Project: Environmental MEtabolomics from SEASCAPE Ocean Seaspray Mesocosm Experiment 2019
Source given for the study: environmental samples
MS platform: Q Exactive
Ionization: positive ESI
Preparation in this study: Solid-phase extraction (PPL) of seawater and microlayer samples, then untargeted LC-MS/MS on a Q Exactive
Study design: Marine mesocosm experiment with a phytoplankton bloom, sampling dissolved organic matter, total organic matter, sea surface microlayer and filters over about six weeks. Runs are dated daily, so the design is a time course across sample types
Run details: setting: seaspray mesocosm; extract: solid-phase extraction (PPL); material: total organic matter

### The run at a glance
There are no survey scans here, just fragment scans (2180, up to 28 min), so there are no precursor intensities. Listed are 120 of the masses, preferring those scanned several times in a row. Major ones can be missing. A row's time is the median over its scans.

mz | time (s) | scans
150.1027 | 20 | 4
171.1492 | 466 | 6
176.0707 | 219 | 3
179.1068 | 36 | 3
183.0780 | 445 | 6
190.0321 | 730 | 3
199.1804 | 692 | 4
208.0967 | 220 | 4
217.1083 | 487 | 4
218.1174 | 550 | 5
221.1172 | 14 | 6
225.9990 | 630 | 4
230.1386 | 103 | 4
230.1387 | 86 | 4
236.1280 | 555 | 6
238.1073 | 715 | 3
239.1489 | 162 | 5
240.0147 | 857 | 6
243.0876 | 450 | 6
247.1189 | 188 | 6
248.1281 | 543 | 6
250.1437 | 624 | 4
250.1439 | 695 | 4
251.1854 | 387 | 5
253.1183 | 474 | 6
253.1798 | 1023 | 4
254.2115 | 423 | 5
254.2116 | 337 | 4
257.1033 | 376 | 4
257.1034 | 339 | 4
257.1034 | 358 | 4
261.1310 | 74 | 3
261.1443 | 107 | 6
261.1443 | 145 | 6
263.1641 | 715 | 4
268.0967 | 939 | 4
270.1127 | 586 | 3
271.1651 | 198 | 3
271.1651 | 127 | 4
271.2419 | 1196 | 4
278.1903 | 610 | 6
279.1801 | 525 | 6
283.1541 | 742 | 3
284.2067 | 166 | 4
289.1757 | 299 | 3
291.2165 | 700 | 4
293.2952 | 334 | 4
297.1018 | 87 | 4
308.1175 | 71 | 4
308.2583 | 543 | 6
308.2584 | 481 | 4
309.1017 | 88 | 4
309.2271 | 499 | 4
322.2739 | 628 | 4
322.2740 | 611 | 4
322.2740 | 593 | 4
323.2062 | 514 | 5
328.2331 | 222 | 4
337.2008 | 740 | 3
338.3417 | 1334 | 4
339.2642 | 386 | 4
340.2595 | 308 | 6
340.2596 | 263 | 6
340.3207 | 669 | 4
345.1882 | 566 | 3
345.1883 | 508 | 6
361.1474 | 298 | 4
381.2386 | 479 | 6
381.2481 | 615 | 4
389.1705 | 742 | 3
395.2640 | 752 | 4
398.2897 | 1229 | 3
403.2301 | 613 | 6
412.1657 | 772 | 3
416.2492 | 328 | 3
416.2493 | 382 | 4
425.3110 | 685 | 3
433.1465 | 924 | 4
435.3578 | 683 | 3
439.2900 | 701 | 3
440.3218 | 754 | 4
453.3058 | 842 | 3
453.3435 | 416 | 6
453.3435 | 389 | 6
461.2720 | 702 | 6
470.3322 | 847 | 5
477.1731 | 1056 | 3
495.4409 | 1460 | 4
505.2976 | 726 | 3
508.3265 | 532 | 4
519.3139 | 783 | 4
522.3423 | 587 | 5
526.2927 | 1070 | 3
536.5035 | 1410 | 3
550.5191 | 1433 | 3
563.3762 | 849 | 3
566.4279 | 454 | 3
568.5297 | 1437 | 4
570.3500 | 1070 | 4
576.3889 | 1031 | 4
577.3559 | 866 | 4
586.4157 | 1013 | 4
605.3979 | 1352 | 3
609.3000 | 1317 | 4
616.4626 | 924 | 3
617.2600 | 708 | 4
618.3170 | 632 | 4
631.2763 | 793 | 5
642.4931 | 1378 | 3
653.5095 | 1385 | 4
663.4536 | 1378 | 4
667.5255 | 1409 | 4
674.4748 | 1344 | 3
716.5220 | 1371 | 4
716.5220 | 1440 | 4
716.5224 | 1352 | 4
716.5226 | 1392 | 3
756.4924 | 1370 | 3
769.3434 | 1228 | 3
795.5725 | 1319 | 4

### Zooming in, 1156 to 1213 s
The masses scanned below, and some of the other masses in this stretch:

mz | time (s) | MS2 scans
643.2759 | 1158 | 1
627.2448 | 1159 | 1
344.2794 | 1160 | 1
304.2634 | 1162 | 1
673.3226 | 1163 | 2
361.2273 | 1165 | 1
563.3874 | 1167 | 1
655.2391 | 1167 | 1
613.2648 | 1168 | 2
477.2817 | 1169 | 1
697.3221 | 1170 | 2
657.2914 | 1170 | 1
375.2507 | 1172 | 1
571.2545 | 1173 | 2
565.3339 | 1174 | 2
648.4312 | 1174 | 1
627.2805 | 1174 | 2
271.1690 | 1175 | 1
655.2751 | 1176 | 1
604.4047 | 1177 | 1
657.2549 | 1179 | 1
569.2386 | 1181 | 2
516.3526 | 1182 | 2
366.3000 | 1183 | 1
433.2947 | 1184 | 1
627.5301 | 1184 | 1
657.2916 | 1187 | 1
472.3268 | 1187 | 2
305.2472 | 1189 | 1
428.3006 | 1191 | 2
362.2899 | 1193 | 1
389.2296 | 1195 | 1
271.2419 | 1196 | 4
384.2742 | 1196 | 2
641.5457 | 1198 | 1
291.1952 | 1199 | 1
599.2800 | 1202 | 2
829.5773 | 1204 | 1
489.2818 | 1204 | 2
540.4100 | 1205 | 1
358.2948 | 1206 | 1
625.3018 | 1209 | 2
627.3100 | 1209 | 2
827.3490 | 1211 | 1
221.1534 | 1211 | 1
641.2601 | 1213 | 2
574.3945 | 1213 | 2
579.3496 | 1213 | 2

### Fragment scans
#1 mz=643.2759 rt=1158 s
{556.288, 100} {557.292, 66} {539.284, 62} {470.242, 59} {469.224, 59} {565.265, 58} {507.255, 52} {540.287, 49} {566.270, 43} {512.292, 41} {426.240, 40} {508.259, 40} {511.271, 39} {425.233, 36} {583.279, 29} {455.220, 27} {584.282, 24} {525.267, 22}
Ion C35H39N4O8+, likely [M+H]+ of C35H38N4O8; structure open. A better scan would help confirm this. Estimated probability 0.75.
Assigned peaks:
- 540.287 = C33H38N3O4+ (loss of C2HNO4)
- 512.292 = C32H38N3O3+ (loss of C3HNO5)
- 508.259 = C32H34N3O3+ (loss of C3H5NO5)
- 470.242 = C26H34N2O6+•
- 455.220 = C28H29N3O3+•

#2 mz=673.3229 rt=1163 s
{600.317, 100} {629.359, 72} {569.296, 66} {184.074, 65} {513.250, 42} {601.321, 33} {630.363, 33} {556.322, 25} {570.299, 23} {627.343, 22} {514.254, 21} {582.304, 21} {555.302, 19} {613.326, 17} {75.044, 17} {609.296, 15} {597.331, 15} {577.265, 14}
By mass alone: 75.044 C3H7O2+. Formula: undetermined. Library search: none.

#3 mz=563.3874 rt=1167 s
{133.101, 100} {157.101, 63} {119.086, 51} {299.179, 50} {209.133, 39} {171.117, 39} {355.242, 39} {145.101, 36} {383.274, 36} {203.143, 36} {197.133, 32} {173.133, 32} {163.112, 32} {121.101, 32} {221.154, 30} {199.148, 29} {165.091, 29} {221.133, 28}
Ion C40H51O2+, likely [M+H]+ of C40H50O2; structure open. Estimated probability 0.88. Likely class: Prenol lipids.
Assigned peaks:
- 383.274 = C29H35+ (loss of C11H16O2)
- 355.242 = C27H31+
- 299.179 = C23H23+
- 221.154 = C14H21O2+
- 221.133 = C17H17+
- 209.133 = C16H17+
- 203.143 = C14H19O+
- 199.148 = C15H19+
- 197.133 = C15H17+
- 173.133 = C13H17+
- 171.117 = C13H15+
- 165.091 = C10H13O2+
- 163.112 = C11H15O+
- 157.101 = C12H13+
- 145.101 = C11H13+
- 133.101 = C10H13+
- 121.101 = C9H13+
- 119.086 = C9H11+

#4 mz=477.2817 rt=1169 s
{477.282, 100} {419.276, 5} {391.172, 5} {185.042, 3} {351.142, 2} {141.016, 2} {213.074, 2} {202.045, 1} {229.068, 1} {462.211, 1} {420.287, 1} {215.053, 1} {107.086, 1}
Ion C25H42NaO7+, likely [M+Na]+ of C25H42O7; structure open. Estimated probability 0.88.
Assigned peaks:
- 477.282 = C25H42NaO7+ precursor
- 420.287 = C25H40O5+•
- 419.276 = C23H40NaO5+ (loss of C2H2O2)
- 391.172 = C19H28NaO7+ (loss of C6H14)
- 351.142 = C16H24NaO7+ (loss of C9H18)
- 229.068 = C8H14NaO6+
- 215.053 = C7H12NaO6+
- 213.074 = C8H14NaO5+
- 185.042 = C6H10NaO5+
- 141.016 = C4H6NaO4+
- 107.086 = C8H11+

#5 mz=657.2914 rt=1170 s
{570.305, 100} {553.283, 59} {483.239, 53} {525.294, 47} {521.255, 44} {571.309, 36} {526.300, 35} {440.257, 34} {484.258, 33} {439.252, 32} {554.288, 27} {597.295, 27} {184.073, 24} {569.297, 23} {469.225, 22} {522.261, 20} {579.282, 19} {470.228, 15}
Formula: undetermined. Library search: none.

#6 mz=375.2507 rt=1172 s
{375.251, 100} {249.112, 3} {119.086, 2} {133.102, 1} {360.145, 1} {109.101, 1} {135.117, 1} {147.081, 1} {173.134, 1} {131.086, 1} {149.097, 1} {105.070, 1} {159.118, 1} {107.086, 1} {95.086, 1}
Tentative composition C21H36NaO4+. A better scan would help confirm this. Estimated probability 0.77.
Assigned peaks:
- 375.251 = C21H36NaO4+ precursor
- 159.118 = C12H15+
- 149.097 = C10H13O+
- 147.081 = C10H11O+
- 135.117 = C10H15+
- 133.102 = C10H13+
- 131.086 = C10H11+
- 119.086 = C9H11+
- 109.101 = C8H13+
- 107.086 = C8H11+
- 105.070 = C8H9+
- 95.086 = C7H11+

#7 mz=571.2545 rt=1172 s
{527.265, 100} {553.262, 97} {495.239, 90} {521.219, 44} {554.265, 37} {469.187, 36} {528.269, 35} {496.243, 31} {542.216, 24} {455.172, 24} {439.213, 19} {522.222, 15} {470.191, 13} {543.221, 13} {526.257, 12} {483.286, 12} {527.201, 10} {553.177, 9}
Tentative composition C32H35N4O6+. Estimated probability 0.58.
Assigned peaks:
- 542.216 = C30H30N4O6+•
- 527.265 = C31H35N4O4+ (loss of CO2)
- 526.257 = C31H34N4O4+•
- 521.219 = C31H29N4O4+
- 495.239 = C30H31N4O3+ (loss of C2H4O3)
- 469.187 = C27H25N4O4+ (loss of C5H10O2)
- 455.172 = C26H23N4O4+ (loss of C6H12O2)
- 439.213 = C27H27N4O2+ (loss of C5H8O4)

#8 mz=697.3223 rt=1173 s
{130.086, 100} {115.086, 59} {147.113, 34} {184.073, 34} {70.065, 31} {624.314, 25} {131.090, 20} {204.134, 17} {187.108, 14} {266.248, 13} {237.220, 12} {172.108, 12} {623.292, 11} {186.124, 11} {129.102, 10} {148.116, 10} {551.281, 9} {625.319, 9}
By mass alone: 172.108 C7H14N3O2+, 147.113 C6H15N2O2+, 130.086 C6H12NO2+, 129.102 C6H13N2O+, 115.086 C5H11N2O+, 70.065 C4H8N+. Formula: undetermined. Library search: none.

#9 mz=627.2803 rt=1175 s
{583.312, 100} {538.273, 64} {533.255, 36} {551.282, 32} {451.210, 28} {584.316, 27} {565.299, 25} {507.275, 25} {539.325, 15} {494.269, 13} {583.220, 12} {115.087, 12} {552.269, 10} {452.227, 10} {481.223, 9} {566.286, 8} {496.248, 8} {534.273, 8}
Tentative composition C35H39N4O7+. A better scan would help confirm this.

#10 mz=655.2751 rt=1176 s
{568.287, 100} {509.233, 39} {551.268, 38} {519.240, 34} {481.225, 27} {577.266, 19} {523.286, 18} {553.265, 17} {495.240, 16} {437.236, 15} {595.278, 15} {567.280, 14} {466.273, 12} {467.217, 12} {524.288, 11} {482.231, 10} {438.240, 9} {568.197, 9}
Tentative composition C36H39N4O8+. A better scan would help confirm this. Estimated probability 0.84.
Assigned peaks:
- 568.197 = C33H30NO8+ (loss of C3H9N3)
- 551.268 = C35H37NO5+•
- 519.240 = C32H31N4O3+ (loss of C4H8O5)
- 467.217 = C26H31N2O6+ (loss of C10H8N2O2)
- 466.273 = C32H36NO2+ (loss of C4H3N3O6)
- 437.236 = C30H31NO2+•

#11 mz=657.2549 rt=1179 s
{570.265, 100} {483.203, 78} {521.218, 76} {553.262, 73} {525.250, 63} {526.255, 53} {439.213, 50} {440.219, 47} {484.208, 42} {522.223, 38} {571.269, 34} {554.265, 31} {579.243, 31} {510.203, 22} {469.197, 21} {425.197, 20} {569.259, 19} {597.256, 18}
Ion C35H37N4O9+, likely [M+H]+ of C35H36N4O9; structure open. Estimated probability 0.89. Likely class: Tetrapyrroles and derivatives. A better scan would help confirm this.
Assigned peaks:
- 522.223 = C28H32N3O7+ (loss of C7H5NO2)
- 510.203 = C30H28N3O5+ (loss of C5H9NO4)
- 484.208 = C25H30N3O7+ (loss of C10H7NO2)
- 469.197 = C25H29N2O7+ (loss of C10H8N2O2)
- 439.213 = C27H27N4O2+

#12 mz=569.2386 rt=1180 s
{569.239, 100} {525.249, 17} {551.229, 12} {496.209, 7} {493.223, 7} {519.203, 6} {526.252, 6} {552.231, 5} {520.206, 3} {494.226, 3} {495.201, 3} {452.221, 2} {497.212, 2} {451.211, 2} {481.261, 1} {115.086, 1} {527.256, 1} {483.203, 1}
Ion C32H33N4O6+, likely [M+H]+ of C32H32N4O6; structure open. Estimated probability 0.92.
Assigned peaks:
- 569.239 = C32H33N4O6+ precursor
- 551.229 = C32H31N4O5+ (loss of H2O)
- 525.249 = C31H33N4O4+ (loss of CO2)
- 519.203 = C31H27N4O4+
- 496.209 = C29H28N4O4+•
- 495.201 = C29H27N4O4+ (loss of C3H6O2)
- 493.223 = C30H29N4O3+ (loss of C2H4O3)
- 483.203 = C28H27N4O4+ (loss of C4H6O2)
- 481.261 = C30H33N4O2+ (loss of C2O4)
- 115.086 = C5H11N2O+

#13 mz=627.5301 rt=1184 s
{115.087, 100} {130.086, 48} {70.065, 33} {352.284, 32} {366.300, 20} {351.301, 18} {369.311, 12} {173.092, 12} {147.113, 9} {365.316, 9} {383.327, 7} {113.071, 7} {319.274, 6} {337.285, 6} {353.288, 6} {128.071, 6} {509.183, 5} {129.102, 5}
Ion C36H71N2O6+, likely [M+H]+ of C36H70N2O6; structure open. Estimated probability 0.92. Likely class: Carboxylic acids and derivatives.
Assigned peaks:
- 383.327 = C22H43N2O3+
- 369.311 = C21H41N2O3+
- 366.300 = C22H40NO3+
- 365.316 = C22H41N2O2+
- 352.284 = C21H38NO3+
- 351.301 = C21H39N2O2+
- 337.285 = C20H37N2O2+
- 319.274 = C20H35N2O+
- 173.092 = C7H13N2O3+
- 147.113 = C6H15N2O2+
- 130.086 = C6H12NO2+
- 129.102 = C6H13N2O+
- 128.071 = C6H10NO2+
- 115.087 = C5H11N2O+
- 113.071 = C5H9N2O+
- 70.065 = C4H8N+

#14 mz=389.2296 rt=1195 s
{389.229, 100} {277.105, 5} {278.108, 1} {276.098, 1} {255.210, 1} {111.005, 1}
Tentative composition C21H34NaO5+. Estimated probability 0.53.
Assigned peaks:
- 389.229 = C21H34NaO5+ precursor
- 277.105 = C13H18NaO5+ (loss of C8H16)
- 276.098 = C13H17NaO5+•
- 255.210 = C19H27+
- 111.005 = C3H4NaO3+

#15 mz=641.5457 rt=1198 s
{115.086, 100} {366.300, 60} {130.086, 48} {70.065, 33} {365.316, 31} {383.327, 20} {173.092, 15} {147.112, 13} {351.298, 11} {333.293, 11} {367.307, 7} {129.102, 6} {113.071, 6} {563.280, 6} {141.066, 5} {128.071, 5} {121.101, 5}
Ion C37H73N2O6+, likely [M+H]+ of C37H72N2O6; structure open. Estimated probability 0.77. Likely class: Carboxylic acids and derivatives.
Assigned peaks:
- 383.327 = C22H43N2O3+
- 366.300 = C22H40NO3+
- 365.316 = C22H41N2O2+
- 173.092 = C7H13N2O3+
- 147.112 = C6H15N2O2+
- 141.066 = C6H9N2O2+
- 130.086 = C6H12NO2+
- 129.102 = C6H13N2O+
- 128.071 = C6H10NO2+
- 121.101 = C9H13+
- 115.086 = C5H11N2O+
- 113.071 = C5H9N2O+
- 70.065 = C4H8N+

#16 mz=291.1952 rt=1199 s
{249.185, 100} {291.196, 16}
Composition C18H27O3+; not identified further. Estimated probability 0.98.
Assigned peaks:
- 291.196 = C18H27O3+ precursor
- 249.185 = C16H25O2+ (loss of C2H2O)

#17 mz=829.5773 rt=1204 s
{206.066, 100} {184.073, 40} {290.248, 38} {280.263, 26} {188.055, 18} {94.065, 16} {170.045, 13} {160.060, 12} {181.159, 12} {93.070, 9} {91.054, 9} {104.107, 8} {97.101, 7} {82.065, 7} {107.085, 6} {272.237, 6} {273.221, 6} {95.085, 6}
By mass alone: 170.045 C7H8NO4+, 160.060 C6H10NO4+, 107.085 C8H11+, 104.107 C5H14NO+, 97.101 C7H13+, 95.085 C7H11+, 94.065 C6H8N+, 93.070 C7H9+, 91.054 C7H7+, 82.065 C5H8N+. Formula: undetermined. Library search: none.

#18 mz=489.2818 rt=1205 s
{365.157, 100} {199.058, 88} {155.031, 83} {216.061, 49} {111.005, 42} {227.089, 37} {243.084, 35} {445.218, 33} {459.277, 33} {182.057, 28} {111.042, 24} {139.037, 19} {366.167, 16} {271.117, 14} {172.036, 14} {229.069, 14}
Ion C26H42NaO7+, likely [M+Na]+ of C26H42O7; structure open. Estimated probability 0.75.
Assigned peaks:
- 445.218 = C23H34NaO7+ (loss of C3H8)
- 365.157 = C17H26NaO7+ (loss of C9H16)
- 271.117 = C13H19O6+
- 243.084 = C9H16NaO6+
- 229.069 = C8H14NaO6+
- 227.089 = C9H16NaO5+
- 199.058 = C7H12NaO5+
- 182.057 = C9H10O4+•
- 155.031 = C5H8NaO4+
- 139.037 = C5H8NaO3+
- 111.042 = C4H8NaO2+
- 111.005 = C3H4NaO3+

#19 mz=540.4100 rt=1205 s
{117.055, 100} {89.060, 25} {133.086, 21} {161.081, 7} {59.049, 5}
Likely CCCCCCCCCCCCOCCOCCOCCOCCOCCOCCOCC(=O)OC or a close isomer (C27H54O9, [M+NH4]+). Estimated probability 0.76. Likely class: Carboxylic acids and derivatives.
Assigned peaks:
- 161.081 = C7H13O4+
- 133.086 = C6H13O3+
- 117.055 = C5H9O3+
- 89.060 = C4H9O2+
- 59.049 = C3H7O+

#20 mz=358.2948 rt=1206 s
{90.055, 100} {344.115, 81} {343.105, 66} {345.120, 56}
Tentative composition C20H40NO4+.

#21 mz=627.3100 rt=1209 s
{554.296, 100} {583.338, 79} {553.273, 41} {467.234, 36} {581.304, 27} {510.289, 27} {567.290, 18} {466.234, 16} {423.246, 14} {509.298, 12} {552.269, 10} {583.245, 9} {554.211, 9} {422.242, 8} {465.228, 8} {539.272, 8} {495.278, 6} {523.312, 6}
Tentative composition C36H41N4O6+. The selected precursor is its M+2 isotope peak.

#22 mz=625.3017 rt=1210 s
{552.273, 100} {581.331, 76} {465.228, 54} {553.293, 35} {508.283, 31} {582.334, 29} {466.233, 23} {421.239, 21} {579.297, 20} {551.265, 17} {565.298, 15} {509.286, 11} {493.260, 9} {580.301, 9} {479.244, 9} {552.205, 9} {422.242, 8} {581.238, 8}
Ion C36H41N4O6+, likely [M+H]+ of C36H40N4O6; structure open. Estimated probability 0.80. Likely class: Tetrapyrroles and derivatives.
Possible structures for C36H40N4O6 [M+H]+ (probability):
- C=CC1=C(C)C2=NC1=CC1=NC(=CC3=C(C)C(=C(O)O)C(=N3)C(CC(=O)OCC)=C3NC(=C2)C(C)C3CCC(=O)O)C(CC)=C1C (0.08)
- CCC1=C(C)C2=CC3=C(C=CO)C(C)(O)C(=CC4=NC(=CC5=NC(=CC1=N2)C(C)=C5CCC(=O)OC)C(CCC(=O)OC)=C4C)N3 (0.06)
- not listed (0.86)
Assigned peaks:
- 581.238 = C33H33N4O6+ (loss of C3H8)
- 579.297 = C35H39N4O4+ (loss of CH2O2)
- 551.265 = C33H35N4O4+ (loss of C3H6O2)
- 493.260 = C31H33N4O2+ (loss of C5H8O4)
- 479.244 = C30H31N4O2+ (loss of C6H10O4)
- 421.239 = C28H29N4+

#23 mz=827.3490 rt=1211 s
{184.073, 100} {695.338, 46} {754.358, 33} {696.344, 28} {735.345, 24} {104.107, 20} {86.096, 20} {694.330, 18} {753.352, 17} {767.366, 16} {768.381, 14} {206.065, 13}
By mass alone: 104.107 C5H14NO+, 86.096 C5H12N+. Formula: undetermined. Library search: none.

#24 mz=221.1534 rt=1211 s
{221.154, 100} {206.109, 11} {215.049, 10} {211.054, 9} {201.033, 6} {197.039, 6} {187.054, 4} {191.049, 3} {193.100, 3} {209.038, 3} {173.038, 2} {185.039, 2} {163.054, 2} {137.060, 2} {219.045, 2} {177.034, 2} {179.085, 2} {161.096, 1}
Tentative composition C14H21O2+. The call may need more than this one scan.

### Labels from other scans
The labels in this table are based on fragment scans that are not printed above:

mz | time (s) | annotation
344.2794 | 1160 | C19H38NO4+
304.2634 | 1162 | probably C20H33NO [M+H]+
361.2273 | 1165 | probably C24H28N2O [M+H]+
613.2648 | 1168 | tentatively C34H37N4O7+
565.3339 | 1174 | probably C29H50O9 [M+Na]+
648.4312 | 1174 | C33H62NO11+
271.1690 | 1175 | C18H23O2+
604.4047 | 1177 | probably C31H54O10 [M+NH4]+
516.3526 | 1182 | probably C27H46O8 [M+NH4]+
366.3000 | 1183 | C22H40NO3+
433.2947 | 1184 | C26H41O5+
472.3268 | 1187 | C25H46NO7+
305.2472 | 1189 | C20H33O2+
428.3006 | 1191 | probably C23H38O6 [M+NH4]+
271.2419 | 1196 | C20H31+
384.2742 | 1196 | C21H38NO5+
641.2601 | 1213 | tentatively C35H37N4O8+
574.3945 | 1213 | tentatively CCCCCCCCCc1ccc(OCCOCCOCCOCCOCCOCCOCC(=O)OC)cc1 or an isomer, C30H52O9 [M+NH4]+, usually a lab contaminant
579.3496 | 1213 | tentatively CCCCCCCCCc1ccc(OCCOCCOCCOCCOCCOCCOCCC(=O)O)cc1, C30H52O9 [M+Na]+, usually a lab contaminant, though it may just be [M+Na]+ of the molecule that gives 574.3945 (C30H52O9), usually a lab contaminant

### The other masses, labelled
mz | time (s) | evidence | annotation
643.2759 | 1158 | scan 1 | probably C35H38N4O8 [M+H]+
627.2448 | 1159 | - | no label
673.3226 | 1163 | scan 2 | no label
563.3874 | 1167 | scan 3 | probably C40H50O2 [M+H]+
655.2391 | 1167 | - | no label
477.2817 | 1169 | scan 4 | probably C25H42O7 [M+Na]+
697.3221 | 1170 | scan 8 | no label
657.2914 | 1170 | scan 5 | no label
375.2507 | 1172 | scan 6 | tentatively C21H36NaO4+
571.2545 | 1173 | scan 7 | tentatively C32H35N4O6+
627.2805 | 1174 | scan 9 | tentatively C35H39N4O7+
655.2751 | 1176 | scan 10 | tentatively C36H39N4O8+
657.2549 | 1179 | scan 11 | probably C35H36N4O9 [M+H]+
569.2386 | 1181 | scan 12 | probably C32H32N4O6 [M+H]+
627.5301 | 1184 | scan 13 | probably C36H70N2O6 [M+H]+
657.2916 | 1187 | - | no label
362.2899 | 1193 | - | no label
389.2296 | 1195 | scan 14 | tentatively C21H34NaO5+
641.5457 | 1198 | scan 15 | probably C37H72N2O6 [M+H]+
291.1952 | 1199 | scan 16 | C18H27O3+
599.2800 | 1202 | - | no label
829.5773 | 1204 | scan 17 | no label
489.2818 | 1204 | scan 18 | probably C26H42O7 [M+Na]+
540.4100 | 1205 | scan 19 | likely CCCCCCCCCCCCOCCOCCOCCOCCOCCOCCOCC(=O)OC or an isomer, C27H54O9 [M+NH4]+, usually a lab contaminant
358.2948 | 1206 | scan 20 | tentatively C20H40NO4+
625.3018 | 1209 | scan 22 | probably C36H40N4O6 [M+H]+
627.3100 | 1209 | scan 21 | perhaps an isotope peak of C36H41N4O6+
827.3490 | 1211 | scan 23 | no label
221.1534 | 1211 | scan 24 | tentatively C14H21O2+